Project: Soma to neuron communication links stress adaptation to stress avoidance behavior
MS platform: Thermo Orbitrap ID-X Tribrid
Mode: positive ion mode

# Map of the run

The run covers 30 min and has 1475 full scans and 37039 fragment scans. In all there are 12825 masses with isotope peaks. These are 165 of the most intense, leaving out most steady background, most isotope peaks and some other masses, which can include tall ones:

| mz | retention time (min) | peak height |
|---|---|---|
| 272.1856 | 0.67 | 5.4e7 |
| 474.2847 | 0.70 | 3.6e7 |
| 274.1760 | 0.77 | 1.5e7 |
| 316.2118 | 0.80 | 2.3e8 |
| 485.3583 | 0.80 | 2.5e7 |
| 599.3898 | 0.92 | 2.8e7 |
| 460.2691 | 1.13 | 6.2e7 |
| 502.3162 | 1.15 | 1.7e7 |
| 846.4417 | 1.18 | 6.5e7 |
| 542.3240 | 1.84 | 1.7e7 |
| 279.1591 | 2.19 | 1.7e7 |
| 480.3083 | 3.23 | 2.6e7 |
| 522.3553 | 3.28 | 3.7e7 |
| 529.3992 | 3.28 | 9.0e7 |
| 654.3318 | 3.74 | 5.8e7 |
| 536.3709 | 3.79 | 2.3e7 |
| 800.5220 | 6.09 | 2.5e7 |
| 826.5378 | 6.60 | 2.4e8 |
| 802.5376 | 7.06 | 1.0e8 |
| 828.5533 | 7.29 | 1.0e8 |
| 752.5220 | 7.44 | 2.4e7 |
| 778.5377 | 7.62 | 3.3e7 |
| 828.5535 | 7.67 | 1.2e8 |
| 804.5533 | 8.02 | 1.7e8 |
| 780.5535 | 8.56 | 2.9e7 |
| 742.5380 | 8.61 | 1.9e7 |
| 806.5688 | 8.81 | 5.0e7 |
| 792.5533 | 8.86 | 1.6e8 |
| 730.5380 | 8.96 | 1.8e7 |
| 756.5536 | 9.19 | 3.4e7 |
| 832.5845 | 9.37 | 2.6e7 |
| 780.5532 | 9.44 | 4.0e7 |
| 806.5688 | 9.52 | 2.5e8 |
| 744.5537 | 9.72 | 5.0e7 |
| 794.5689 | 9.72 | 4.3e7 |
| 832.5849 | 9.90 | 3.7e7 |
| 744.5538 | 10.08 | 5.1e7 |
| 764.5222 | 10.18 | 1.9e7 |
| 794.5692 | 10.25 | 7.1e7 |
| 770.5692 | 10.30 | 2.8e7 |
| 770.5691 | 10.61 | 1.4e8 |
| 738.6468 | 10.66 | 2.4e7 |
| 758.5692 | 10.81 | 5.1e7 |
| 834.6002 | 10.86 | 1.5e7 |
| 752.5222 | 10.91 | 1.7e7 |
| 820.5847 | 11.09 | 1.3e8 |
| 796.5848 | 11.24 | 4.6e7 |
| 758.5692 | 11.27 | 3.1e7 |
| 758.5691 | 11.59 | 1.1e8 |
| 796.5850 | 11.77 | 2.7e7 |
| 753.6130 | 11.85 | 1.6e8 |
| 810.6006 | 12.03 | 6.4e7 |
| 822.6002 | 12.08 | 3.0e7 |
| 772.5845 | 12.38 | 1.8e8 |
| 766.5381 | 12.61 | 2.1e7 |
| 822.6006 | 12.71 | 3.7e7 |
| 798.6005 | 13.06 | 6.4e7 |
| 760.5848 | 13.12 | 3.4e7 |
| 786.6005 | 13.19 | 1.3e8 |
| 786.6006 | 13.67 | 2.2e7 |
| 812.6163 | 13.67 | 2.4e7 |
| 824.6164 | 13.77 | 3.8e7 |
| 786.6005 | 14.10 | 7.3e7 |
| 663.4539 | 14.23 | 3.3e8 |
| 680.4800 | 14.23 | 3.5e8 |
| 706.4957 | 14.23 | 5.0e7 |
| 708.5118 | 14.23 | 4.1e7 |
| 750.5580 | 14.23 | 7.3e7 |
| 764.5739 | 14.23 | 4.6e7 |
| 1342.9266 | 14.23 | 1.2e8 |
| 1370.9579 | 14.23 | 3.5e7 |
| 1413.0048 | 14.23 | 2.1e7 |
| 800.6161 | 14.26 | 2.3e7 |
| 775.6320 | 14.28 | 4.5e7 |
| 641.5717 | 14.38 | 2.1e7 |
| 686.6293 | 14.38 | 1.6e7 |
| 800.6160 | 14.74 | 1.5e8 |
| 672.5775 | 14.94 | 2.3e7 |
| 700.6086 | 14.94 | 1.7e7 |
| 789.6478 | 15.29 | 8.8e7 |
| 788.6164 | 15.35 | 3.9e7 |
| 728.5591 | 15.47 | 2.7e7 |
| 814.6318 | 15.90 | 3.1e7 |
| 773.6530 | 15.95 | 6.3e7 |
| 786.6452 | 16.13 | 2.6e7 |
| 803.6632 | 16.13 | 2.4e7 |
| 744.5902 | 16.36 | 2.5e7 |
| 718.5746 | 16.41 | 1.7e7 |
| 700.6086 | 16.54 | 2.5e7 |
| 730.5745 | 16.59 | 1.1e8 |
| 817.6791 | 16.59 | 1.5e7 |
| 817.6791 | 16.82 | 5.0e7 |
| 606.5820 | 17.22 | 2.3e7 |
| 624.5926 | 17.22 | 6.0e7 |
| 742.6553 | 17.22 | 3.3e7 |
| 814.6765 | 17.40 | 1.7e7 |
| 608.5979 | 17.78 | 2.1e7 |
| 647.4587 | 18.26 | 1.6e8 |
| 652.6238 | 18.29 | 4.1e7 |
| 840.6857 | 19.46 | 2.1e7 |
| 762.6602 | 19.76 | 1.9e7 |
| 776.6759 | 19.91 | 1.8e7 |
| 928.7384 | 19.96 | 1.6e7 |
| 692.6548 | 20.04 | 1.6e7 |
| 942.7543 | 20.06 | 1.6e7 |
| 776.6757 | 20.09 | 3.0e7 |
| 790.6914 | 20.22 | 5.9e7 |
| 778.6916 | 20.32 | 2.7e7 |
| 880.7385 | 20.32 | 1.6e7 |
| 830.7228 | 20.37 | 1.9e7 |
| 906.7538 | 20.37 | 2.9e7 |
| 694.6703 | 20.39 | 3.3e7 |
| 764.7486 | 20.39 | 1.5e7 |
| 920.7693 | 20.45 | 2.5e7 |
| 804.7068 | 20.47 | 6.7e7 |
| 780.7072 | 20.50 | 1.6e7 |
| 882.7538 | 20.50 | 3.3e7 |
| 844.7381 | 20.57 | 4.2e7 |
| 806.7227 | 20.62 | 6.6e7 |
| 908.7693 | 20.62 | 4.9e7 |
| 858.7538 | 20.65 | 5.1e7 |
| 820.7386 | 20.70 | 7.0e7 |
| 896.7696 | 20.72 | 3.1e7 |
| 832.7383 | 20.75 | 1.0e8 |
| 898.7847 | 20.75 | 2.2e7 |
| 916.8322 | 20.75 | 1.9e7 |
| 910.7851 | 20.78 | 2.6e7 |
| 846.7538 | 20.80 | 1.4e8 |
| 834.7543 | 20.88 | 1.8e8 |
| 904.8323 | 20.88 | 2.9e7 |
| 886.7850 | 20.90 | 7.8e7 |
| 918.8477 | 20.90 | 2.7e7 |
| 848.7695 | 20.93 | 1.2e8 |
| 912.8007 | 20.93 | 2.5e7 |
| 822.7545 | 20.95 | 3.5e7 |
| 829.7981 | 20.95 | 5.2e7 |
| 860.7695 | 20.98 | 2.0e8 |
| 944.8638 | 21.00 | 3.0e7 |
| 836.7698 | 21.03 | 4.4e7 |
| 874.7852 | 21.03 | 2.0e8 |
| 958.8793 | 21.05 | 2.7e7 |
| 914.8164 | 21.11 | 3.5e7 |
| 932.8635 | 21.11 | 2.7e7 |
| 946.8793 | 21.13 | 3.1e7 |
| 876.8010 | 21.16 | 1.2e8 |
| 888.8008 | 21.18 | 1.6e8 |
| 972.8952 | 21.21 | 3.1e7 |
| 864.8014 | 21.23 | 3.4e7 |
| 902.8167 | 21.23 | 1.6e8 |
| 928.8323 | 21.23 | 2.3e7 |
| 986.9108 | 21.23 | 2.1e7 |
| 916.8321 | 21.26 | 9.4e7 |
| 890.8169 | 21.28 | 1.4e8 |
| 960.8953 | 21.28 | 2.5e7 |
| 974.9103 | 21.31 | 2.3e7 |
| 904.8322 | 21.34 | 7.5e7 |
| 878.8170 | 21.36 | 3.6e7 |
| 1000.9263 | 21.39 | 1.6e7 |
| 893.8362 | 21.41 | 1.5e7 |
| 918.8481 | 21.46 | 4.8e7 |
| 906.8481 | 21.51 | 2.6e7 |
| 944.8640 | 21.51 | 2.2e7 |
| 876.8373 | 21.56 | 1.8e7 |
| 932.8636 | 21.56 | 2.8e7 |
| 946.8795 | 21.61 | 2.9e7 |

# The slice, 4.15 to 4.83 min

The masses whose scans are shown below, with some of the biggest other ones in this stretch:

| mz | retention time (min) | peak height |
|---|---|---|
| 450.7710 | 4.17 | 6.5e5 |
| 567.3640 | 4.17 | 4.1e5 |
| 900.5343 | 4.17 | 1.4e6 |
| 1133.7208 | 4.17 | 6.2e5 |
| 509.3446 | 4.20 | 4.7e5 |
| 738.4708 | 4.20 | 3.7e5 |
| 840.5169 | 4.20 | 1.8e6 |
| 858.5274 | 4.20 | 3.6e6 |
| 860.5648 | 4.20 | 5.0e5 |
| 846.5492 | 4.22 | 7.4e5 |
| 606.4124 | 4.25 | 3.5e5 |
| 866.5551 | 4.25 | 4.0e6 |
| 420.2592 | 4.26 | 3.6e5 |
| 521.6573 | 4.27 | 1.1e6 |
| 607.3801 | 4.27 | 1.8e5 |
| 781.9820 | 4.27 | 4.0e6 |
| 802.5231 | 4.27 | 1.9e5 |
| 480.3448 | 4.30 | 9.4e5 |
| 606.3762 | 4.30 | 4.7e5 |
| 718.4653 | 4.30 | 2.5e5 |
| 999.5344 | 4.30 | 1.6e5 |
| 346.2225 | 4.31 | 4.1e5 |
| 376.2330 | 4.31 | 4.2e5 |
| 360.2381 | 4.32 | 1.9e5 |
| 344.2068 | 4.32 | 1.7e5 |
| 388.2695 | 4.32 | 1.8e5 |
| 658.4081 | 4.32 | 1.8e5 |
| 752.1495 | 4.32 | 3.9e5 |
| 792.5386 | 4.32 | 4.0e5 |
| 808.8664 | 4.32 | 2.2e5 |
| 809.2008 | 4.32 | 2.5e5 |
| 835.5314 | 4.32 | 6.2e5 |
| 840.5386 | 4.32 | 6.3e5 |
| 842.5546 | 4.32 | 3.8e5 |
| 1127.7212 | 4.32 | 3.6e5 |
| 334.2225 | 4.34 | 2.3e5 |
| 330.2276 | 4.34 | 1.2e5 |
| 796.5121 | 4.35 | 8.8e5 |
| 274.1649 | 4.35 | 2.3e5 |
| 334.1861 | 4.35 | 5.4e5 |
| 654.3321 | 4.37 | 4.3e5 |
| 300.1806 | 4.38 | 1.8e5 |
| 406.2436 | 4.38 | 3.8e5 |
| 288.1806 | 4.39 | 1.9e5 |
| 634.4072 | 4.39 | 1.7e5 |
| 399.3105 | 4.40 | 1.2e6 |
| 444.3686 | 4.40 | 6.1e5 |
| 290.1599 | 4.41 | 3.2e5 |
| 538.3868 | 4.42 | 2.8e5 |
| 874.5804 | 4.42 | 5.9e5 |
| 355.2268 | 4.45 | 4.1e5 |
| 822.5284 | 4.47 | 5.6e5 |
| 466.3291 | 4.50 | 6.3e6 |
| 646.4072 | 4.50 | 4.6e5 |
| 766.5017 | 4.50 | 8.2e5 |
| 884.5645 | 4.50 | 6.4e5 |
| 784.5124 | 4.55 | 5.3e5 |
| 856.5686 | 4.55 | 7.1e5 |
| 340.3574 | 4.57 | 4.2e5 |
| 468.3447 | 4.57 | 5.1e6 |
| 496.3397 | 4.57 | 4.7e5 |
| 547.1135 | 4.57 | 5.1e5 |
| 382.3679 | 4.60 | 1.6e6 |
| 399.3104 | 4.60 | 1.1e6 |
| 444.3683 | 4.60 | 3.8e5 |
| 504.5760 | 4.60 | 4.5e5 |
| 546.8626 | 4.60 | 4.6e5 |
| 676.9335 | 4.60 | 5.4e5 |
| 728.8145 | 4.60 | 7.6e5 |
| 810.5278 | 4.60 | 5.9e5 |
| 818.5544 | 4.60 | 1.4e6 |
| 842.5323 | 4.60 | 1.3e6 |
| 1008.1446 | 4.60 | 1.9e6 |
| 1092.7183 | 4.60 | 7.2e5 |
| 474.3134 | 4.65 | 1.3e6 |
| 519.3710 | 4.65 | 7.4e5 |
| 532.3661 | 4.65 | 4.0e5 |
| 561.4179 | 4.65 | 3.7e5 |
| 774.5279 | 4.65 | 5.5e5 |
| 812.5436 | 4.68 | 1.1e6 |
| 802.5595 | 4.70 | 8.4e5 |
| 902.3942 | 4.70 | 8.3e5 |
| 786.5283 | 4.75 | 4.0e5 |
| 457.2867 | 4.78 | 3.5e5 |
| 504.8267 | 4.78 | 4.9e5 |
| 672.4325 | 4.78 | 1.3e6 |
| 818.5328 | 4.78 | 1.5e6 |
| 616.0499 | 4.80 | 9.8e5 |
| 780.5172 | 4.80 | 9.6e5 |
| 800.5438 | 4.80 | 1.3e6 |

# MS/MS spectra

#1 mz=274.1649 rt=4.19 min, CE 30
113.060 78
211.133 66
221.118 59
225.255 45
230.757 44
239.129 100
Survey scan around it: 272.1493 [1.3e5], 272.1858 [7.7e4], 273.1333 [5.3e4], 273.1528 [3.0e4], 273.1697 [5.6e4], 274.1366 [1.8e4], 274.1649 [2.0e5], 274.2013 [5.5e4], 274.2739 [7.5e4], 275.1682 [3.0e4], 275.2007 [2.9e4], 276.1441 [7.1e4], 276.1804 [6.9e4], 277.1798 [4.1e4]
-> Ion formula probably C13H24NO5+.

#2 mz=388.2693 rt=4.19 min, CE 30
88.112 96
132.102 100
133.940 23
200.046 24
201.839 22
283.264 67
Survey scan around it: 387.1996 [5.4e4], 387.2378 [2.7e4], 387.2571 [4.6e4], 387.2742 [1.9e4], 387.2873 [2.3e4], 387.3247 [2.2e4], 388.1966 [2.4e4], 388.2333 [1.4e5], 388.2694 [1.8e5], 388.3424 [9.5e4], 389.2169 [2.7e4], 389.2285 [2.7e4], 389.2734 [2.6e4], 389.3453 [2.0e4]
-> Ion formula probably C20H38NO6+. Another ion of the same compound would help confirm this. The spectrum may be mixed.
Peak formulas, by exact mass: m/z 88.112 C5H14N+; m/z 132.102 C6H14NO2+

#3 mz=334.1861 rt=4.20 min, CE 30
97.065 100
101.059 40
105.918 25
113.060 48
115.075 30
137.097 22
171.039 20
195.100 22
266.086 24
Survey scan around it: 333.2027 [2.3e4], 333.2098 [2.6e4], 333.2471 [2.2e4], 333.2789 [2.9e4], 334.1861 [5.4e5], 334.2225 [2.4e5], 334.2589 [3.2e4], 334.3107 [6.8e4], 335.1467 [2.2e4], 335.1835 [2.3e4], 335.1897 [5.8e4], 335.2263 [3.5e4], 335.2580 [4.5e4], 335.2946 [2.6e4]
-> Ion formula probably C15H28NO7+.
Peak formulas, by exact mass: m/z 97.065 C6H9O+; m/z 101.059 C5H9O2+; m/z 113.060 C6H9O2+; m/z 115.075 C6H11O2+

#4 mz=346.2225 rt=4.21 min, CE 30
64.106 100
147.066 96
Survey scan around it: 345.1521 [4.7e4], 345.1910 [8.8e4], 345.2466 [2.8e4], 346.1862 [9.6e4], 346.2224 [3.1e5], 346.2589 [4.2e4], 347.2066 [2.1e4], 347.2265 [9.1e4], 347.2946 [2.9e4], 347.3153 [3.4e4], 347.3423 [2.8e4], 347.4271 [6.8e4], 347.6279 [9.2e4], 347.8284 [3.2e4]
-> Ion formula probably C17H32NO6+. A better scan would help confirm this. Some main peaks are unassigned, so the spectrum may be mixed.

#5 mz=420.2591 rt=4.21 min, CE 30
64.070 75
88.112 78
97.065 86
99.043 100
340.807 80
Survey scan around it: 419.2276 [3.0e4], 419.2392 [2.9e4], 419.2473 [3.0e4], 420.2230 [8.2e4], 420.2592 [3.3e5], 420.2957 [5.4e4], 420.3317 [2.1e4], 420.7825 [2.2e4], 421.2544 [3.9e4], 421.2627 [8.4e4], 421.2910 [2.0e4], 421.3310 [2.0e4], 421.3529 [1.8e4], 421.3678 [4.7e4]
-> Ion formula probably C20H38NO8+.
Peak formulas, by exact mass: m/z 88.112 C5H14N+; m/z 97.065 C6H9O+; m/z 99.043 C5H7O2+

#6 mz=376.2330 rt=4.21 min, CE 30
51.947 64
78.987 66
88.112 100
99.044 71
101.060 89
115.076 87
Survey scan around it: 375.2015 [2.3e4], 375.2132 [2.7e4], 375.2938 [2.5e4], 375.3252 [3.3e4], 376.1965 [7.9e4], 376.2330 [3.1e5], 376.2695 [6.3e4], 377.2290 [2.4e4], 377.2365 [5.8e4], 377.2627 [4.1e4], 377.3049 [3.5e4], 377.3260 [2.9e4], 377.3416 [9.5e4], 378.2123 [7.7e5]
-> Ion formula probably C18H34NO7+.
Peak formulas, by exact mass: m/z 88.112 C5H14N+; m/z 99.044 C5H7O2+; m/z 101.060 C5H9O2+; m/z 115.076 C6H11O2+

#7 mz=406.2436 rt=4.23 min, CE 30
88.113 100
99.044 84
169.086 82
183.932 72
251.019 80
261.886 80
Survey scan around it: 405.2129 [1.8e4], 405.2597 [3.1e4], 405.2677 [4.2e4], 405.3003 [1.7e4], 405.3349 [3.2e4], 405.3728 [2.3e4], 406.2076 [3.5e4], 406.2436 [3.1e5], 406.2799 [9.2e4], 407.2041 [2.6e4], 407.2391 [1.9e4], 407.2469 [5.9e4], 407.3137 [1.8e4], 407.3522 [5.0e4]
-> Ion formula probably C19H36NO8+. A better scan would help confirm this.
Peak formulas, by exact mass: m/z 99.044 C5H7O2+; m/z 169.086 C9H13O3+

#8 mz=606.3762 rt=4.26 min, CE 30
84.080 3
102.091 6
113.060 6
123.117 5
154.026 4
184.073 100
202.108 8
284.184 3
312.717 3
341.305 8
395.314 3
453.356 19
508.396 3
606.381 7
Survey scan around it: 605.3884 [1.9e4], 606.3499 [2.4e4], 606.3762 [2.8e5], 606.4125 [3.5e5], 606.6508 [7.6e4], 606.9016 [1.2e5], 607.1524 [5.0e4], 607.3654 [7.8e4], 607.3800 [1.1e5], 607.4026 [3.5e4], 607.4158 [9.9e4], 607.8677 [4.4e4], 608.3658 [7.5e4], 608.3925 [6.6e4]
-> Ion formula probably C30H57NO9P+. The spectrum may be mixed.
Peak formulas, by exact mass: m/z 102.091 C5H12NO+; m/z 113.060 C6H9O2+; m/z 123.117 C9H15+; m/z 154.026 C3H9NO4P+; m/z 184.073 C5H15NO4P+; m/z 202.108 C9H16NO4+; m/z 341.305 C21H41O3+; m/z 453.356 C27H49O5+; m/z 606.381 C30H57NO9P+ precursor

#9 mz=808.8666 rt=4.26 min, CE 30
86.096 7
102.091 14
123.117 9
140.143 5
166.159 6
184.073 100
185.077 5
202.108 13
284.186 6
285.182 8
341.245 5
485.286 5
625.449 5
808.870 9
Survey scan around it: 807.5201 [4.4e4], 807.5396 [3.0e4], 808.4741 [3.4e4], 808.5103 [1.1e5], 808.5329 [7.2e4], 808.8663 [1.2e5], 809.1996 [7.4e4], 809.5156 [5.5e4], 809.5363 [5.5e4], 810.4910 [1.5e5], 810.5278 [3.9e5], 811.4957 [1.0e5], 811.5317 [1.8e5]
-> Fragments with one fitting formula: 123.117 C9H15+, 102.091 C5H12NO+, 86.096 C5H12N+. The spectrum may be mixed.

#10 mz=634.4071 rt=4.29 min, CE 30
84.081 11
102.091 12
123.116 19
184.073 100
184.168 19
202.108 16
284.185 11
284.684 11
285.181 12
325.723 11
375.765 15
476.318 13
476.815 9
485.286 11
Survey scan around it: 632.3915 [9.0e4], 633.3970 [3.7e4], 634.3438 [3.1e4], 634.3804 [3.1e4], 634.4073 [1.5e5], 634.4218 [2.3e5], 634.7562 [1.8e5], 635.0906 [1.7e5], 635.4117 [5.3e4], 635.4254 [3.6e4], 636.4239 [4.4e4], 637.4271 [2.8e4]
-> Ion formula probably C32H61NO9P+. Likely class: Glycerophospholipids. A better scan would help confirm this. The spectrum may be mixed.
Peak formulas, by exact mass: m/z 84.081 C5H10N+; m/z 102.091 C5H12NO+; m/z 123.116 C9H15+; m/z 184.073 C5H15NO4P+; m/z 202.108 C9H16NO4+; m/z 284.185 C15H26NO4+; m/z 285.181 C12H30O5P+; m/z 485.286 C22H46O9P+

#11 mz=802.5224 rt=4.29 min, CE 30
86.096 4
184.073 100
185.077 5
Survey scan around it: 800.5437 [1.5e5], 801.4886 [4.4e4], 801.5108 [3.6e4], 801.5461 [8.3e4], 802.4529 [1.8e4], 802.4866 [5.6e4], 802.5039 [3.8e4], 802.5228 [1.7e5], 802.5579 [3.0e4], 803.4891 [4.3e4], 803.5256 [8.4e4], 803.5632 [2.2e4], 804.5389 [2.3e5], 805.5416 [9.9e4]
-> Ion formula probably C42H77NO11P+.
Peak formulas, by exact mass: m/z 86.096 C5H12N+; m/z 184.073 C5H15NO4P+

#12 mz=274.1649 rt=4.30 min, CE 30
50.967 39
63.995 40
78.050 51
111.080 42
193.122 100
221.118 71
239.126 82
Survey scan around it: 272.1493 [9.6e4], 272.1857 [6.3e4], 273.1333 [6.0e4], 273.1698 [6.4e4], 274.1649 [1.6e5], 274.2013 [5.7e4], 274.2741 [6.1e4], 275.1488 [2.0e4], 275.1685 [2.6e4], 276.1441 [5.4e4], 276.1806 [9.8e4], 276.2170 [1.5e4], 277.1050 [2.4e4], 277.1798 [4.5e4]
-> Ion formula C13H24NO5+; adduct and structure open. A better scan would help confirm this.

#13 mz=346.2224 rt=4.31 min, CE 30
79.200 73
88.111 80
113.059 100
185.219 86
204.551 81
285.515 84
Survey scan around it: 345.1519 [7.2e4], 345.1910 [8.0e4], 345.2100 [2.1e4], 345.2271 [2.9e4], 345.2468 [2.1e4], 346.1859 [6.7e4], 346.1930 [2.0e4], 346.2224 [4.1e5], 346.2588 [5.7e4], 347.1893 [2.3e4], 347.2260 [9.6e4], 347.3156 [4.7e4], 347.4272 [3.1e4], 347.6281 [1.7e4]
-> Ion formula probably C17H32NO6+. Some main peaks are unassigned, so the spectrum may be mixed.

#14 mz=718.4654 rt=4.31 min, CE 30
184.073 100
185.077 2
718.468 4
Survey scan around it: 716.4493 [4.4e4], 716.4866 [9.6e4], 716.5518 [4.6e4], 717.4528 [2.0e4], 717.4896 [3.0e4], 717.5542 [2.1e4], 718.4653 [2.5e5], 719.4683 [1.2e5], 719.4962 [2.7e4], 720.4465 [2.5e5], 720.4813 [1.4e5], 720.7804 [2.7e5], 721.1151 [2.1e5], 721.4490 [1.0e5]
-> A weak lead: PS 31:2, C37H68NO10P, [M+H]+.
Peak formulas, by exact mass: m/z 184.073 C5H15NO4P+; m/z 718.468 C37H69NO10P+ precursor

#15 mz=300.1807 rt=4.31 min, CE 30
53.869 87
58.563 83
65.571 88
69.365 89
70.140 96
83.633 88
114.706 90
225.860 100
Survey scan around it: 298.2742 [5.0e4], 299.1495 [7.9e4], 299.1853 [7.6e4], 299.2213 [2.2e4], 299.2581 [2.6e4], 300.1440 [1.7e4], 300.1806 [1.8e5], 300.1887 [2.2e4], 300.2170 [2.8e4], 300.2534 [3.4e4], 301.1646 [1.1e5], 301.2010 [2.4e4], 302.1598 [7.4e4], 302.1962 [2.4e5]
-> Ion formula C15H26NO5+; adduct and structure open. A better scan would help confirm this. Some main peaks are unassigned, so the spectrum may be mixed.

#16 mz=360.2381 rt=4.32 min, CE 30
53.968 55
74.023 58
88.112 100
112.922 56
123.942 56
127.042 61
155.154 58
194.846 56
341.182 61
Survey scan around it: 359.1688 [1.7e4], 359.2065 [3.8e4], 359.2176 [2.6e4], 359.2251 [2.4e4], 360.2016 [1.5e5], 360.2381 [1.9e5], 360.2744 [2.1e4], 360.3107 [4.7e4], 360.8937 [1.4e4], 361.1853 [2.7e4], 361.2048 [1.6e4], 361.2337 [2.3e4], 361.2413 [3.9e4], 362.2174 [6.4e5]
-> Ion formula probably C18H34NO6+. A better scan would help confirm this. Some main peaks are unassigned, so the spectrum may be mixed. The spectrum may be mixed.

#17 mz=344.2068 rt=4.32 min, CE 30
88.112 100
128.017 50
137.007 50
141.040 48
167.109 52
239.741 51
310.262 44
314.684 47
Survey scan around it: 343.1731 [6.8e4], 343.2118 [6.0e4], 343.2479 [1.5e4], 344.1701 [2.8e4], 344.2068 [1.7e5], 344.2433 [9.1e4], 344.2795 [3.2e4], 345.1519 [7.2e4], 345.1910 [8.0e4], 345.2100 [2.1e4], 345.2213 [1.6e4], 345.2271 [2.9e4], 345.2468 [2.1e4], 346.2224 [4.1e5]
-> Ion formula probably C17H30NO6+. Another ion of the same compound would help confirm this. Some main peaks are unassigned, so the spectrum may be mixed.

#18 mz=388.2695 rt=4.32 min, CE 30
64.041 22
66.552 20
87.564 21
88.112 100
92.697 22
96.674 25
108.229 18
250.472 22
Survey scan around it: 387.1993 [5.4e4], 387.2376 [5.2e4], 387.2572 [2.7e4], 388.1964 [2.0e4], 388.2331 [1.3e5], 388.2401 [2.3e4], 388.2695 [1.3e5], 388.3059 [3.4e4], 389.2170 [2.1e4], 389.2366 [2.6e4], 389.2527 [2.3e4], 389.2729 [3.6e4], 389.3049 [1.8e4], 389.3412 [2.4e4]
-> Ion formula probably C20H38NO6+. A better scan would help confirm this. Some main peaks are unassigned, so the spectrum may be mixed. The spectrum may be mixed.

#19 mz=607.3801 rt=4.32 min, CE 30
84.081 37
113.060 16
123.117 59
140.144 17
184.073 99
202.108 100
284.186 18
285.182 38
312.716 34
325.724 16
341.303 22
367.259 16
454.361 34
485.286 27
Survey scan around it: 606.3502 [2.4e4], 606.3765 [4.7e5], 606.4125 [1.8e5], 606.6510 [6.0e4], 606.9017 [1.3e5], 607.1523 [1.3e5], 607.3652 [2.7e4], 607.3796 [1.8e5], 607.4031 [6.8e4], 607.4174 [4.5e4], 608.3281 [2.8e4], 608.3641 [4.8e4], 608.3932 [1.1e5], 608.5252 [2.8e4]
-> Fragments with one fitting formula: 123.117 C9H15+, 113.060 C6H9O2+, 84.081 C5H10N+. Commonly read as 84.081 (lysine or pipecolate immonium), though other structures fit. The spectrum may be mixed.

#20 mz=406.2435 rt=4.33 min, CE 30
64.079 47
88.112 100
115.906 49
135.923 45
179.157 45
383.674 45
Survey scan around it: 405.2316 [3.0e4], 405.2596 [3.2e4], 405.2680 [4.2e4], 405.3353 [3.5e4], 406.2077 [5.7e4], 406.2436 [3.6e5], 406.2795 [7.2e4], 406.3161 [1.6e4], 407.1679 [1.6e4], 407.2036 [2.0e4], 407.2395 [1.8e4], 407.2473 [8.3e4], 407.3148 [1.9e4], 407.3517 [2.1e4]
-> Ion formula probably C19H36NO8+. A better scan would help confirm this. Some main peaks are unassigned, so the spectrum may be mixed.

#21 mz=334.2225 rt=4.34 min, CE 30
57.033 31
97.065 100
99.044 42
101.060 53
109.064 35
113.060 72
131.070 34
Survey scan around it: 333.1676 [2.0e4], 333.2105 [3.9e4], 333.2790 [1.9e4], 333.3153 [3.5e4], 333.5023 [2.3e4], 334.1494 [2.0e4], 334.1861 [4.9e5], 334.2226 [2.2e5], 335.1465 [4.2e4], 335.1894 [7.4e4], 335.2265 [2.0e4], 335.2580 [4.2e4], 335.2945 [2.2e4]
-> Ion formula C16H32NO6+; adduct and structure open.
Peak formulas, by exact mass: m/z 57.033 C3H5O+; m/z 97.065 C6H9O+; m/z 99.044 C5H7O2+; m/z 101.060 C5H9O2+; m/z 109.064 C7H9O+; m/z 113.060 C6H9O2+; m/z 131.070 C6H11O3+

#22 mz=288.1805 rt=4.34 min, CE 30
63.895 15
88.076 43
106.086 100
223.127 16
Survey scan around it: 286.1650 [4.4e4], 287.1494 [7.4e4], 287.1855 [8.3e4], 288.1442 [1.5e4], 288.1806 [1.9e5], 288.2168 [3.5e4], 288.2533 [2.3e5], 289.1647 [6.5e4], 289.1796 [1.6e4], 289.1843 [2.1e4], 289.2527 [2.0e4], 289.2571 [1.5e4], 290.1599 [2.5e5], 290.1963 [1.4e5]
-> Ion formula C14H26NO5+; adduct and structure open.
Peak formulas, by exact mass: m/z 88.076 C4H10NO+; m/z 106.086 C4H12NO2+

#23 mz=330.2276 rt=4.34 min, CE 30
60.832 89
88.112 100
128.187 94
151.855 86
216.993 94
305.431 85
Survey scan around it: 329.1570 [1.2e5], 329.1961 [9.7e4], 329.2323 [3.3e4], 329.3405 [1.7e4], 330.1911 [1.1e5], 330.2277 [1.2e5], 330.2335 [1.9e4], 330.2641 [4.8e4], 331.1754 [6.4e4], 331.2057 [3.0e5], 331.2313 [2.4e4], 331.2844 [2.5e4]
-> Ion formula probably C17H32NO5+. Some main peaks are unassigned, so the spectrum may be mixed. The spectrum may be mixed.

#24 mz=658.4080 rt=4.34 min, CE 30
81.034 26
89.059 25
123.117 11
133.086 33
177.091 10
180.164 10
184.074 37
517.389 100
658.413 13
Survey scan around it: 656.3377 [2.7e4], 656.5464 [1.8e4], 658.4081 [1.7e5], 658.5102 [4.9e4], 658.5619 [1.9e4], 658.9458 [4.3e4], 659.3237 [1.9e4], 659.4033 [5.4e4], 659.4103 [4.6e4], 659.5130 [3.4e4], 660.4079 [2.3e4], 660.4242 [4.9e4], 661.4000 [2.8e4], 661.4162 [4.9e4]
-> Ion formula probably C34H61NO9P+.
Peak formulas, by exact mass: m/z 81.034 C5H5O+; m/z 123.117 C9H15+; m/z 177.091 C11H13O2+; m/z 184.074 C5H15NO4P+; m/z 517.389 C32H53O5+; m/z 658.413 C34H61NO9P+ precursor

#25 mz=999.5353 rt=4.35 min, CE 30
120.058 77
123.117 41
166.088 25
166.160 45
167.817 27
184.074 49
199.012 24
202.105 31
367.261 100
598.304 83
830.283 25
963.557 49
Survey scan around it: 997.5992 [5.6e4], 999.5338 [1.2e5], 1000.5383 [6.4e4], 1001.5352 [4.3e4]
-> Neutral losses: HCl to 963.557. Fragments with one fitting formula: 123.117 C9H15+.

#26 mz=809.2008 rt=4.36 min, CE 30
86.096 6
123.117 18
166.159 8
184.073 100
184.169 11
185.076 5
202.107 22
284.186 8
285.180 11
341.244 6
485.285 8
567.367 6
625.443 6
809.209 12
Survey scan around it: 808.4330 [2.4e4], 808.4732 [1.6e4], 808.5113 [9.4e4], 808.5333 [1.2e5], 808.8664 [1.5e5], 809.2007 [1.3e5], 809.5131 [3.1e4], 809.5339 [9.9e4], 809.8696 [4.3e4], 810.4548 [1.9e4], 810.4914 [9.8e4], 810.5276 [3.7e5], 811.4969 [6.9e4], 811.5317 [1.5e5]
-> Fragments with one fitting formula: 123.117 C9H15+, 86.096 C5H12N+. The spectrum may be mixed.

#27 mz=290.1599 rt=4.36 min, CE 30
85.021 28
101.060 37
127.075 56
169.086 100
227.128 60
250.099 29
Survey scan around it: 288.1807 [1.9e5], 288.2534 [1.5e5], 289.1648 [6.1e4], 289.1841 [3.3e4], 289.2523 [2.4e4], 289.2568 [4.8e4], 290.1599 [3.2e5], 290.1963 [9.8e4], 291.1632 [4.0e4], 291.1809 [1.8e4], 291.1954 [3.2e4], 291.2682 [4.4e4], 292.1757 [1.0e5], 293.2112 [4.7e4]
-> Ion formula C13H24NO6+; adduct and structure open.
Peak formulas, by exact mass: m/z 101.060 C5H9O2+; m/z 127.075 C7H11O2+; m/z 169.086 C9H13O3+; m/z 227.128 C12H19O4+ loss of CH5NO2

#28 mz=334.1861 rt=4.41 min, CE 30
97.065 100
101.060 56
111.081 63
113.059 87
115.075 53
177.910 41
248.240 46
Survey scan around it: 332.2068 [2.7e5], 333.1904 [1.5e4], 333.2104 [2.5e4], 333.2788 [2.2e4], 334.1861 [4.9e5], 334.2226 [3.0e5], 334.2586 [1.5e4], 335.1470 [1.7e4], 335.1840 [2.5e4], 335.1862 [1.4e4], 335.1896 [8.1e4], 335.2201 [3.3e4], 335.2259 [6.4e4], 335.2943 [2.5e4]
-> Ion formula C15H28NO7+; adduct and structure open.
Peak formulas, by exact mass: m/z 97.065 C6H9O+; m/z 101.060 C5H9O2+; m/z 111.081 C7H11O+; m/z 113.059 C6H9O2+; m/z 115.075 C6H11O2+

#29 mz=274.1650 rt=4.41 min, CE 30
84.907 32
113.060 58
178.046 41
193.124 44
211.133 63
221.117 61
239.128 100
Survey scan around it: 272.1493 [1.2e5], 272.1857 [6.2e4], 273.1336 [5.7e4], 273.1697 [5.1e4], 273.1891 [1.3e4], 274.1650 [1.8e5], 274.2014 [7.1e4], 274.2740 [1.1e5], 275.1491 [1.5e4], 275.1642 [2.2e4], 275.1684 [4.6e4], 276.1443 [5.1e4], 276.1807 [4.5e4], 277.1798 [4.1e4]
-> C13H24NO5+; most likely C13H20O5 as [M+NH4]+. No structure assigned.
Peak formulas, by exact mass: m/z 113.060 C6H9O2+; m/z 211.133 C12H19O3+ loss of CH5NO2; m/z 221.117 C13H17O3+ loss of 2 H2O + NH3; m/z 239.128 C13H19O4+ loss of H2O + NH3

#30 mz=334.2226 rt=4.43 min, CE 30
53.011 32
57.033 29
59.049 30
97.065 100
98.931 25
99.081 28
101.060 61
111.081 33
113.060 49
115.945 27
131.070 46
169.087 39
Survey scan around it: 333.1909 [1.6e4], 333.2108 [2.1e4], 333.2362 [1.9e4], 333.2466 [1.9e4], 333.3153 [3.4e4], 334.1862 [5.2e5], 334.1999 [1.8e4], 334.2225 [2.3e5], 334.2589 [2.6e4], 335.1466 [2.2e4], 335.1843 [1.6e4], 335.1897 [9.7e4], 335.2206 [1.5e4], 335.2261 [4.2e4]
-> Ion formula C16H32NO6+; adduct and structure open.
Peak formulas, by exact mass: m/z 57.033 C3H5O+; m/z 59.049 C3H7O+; m/z 97.065 C6H9O+; m/z 99.081 C6H11O+; m/z 101.060 C5H9O2+; m/z 111.081 C7H11O+; m/z 113.060 C6H9O2+; m/z 131.070 C6H11O3+

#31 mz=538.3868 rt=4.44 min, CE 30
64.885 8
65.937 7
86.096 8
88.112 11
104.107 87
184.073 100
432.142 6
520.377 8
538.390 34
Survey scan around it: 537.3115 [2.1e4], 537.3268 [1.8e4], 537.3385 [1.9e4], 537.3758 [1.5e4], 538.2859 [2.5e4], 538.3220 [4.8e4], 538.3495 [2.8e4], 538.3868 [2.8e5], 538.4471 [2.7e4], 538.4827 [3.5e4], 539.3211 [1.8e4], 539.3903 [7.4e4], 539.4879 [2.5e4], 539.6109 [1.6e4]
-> Level 3: LPC 19:0 | C27H56NO7P | [M+H]+.
Peak formulas, by exact mass: m/z 86.096 C5H12N+; m/z 88.112 C5H14N+; m/z 104.107 C5H14NO+; m/z 184.073 C5H15NO4P+; m/z 538.390 C27H57NO7P+ precursor

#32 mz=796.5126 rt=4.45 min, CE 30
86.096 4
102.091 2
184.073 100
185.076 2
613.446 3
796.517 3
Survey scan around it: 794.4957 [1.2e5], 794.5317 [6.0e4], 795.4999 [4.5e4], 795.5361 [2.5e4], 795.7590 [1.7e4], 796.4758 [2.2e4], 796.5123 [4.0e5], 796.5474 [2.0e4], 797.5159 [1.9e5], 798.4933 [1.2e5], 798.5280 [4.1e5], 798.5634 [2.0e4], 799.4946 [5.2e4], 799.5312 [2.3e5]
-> Ion formula C43H75NO10P+; adduct and structure open. Likely class: Glycerophospholipids.
Possible structures for C43H75NO10P [M]+ (probability): CCCc1cc(C)c(CCCCCCCCC(=O)OCC(COP(=O)(O)OCC[N+](C)(C)C)OC(=O)CCCCCCCCc2oc(CCC)c(C)c2C)o1 (in silico) (0.06); CCCc1cc(C)c(CCCCCCCCC(=O)OC(COC(=O)CCCCCCCCc2oc(CCC)c(C)c2C)COP(=O)(O)OCC[N+](C)(C)C)o1 (in silico) (0.05); other (0.89)
Peak formulas, by exact mass: m/z 184.073 C5H15NO4P+; m/z 796.517 C43H75NO10P+ precursor

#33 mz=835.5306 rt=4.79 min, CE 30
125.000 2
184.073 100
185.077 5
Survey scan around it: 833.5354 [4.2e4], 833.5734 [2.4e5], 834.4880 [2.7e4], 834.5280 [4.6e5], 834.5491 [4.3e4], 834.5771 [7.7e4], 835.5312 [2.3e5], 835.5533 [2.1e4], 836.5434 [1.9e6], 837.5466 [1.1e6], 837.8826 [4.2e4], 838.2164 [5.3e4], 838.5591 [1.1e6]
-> C46H77NO10P+; most likely C46H76NO10P as [M+H]+. No structure assigned. What was isolated is the M+1 isotope of that ion.

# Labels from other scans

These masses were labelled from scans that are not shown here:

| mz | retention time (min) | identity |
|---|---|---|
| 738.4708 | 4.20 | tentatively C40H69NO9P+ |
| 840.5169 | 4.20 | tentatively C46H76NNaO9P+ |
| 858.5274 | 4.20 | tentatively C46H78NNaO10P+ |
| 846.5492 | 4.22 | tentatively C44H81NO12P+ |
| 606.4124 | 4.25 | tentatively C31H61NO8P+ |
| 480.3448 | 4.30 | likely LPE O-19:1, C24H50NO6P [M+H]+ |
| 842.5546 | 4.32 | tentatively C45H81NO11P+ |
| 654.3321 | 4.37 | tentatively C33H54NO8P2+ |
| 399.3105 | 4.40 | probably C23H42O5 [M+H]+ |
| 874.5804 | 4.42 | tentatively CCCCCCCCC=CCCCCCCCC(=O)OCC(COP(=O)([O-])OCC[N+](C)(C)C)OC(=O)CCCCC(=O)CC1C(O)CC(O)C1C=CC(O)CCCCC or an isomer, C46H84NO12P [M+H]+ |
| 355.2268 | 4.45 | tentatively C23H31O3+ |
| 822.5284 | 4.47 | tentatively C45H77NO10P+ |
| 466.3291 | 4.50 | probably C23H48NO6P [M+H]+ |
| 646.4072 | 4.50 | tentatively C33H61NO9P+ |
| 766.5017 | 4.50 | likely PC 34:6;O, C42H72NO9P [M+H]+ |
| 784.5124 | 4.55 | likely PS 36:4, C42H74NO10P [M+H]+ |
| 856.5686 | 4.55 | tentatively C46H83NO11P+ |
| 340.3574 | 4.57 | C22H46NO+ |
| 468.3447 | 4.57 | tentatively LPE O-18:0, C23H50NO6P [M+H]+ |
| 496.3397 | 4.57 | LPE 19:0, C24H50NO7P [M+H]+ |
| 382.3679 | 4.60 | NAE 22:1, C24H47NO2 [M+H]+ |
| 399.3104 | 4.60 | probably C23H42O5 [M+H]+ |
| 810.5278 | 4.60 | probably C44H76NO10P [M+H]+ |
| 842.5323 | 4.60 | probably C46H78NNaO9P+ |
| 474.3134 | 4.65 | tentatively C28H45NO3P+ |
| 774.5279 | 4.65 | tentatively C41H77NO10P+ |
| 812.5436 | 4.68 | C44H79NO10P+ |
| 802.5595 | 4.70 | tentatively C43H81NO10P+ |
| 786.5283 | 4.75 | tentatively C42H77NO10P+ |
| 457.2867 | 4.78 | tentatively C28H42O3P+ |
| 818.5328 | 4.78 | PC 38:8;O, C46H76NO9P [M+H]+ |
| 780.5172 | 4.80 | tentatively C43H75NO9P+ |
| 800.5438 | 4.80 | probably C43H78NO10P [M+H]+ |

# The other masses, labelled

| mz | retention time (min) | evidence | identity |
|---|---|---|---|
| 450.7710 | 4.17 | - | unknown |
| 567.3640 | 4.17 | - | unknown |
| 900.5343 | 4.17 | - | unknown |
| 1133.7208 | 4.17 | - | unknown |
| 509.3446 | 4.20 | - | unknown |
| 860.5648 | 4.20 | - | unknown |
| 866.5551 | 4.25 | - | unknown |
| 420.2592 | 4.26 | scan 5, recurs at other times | tentatively C20H38NO8+ (perhaps background, or a peak's tail) |
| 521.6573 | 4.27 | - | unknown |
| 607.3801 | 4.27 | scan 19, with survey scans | probably an isotope peak of 606.3762 |
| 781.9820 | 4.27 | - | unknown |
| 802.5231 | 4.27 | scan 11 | tentatively C42H77NO11P+ |
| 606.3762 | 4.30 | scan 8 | tentatively C30H57NO9P+ (the spectrum may be mixed) |
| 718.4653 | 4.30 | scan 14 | tentatively PS 31:2, C37H68NO10P [M+H]+ |
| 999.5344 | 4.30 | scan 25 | unknown |
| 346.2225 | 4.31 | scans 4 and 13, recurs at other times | tentatively C17H32NO6+ (the spectrum may be mixed) (perhaps background, or a peak's tail) |
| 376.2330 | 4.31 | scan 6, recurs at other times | tentatively C18H34NO7+ (perhaps background, or a peak's tail) |
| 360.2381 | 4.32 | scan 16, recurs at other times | tentatively C18H34NO6+ (the spectrum may be mixed) (perhaps background, or a peak's tail) |
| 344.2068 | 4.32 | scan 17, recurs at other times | tentatively C17H30NO6+ (the spectrum may be mixed) (perhaps background, or a peak's tail) |
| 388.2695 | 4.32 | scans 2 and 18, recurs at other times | tentatively C20H38NO6+ (the spectrum may be mixed) (perhaps background, or a peak's tail) |
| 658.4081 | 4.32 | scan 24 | tentatively C34H61NO9P+ |
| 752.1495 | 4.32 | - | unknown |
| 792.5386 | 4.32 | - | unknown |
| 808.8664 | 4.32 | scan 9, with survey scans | probably an isotope peak of 808.5324 |
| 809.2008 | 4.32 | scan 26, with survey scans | probably an isotope peak of 808.5324 |
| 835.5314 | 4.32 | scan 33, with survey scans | probably an isotope peak of 834.5278 |
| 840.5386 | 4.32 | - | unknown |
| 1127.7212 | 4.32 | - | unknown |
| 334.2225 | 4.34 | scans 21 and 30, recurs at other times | C16H32NO6+ (perhaps background, or a peak's tail) |
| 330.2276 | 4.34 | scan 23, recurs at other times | tentatively C17H32NO5+ (the spectrum may be mixed) (perhaps background, or a peak's tail) |
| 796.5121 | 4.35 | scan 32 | C43H75NO10P+ |
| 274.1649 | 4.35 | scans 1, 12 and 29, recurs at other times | probably C13H20O5 [M+NH4]+ (perhaps background, or a peak's tail) |
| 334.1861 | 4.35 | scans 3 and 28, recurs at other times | tentatively C15H28NO7+ (perhaps background, or a peak's tail) |
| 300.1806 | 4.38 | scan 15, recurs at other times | probably C15H26NO5+ (the spectrum may be mixed) (perhaps background, or a peak's tail) |
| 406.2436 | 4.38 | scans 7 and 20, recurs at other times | tentatively C19H36NO8+ (perhaps background, or a peak's tail) |
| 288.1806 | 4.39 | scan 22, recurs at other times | C14H26NO5+ (perhaps background, or a peak's tail) |
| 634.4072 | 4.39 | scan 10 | tentatively C32H61NO9P+ (the spectrum may be mixed) |
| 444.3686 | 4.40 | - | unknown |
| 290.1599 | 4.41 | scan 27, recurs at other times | C13H24NO6+ (perhaps background, or a peak's tail) |
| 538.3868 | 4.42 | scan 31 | LPC 19:0, C27H56NO7P [M+H]+ |
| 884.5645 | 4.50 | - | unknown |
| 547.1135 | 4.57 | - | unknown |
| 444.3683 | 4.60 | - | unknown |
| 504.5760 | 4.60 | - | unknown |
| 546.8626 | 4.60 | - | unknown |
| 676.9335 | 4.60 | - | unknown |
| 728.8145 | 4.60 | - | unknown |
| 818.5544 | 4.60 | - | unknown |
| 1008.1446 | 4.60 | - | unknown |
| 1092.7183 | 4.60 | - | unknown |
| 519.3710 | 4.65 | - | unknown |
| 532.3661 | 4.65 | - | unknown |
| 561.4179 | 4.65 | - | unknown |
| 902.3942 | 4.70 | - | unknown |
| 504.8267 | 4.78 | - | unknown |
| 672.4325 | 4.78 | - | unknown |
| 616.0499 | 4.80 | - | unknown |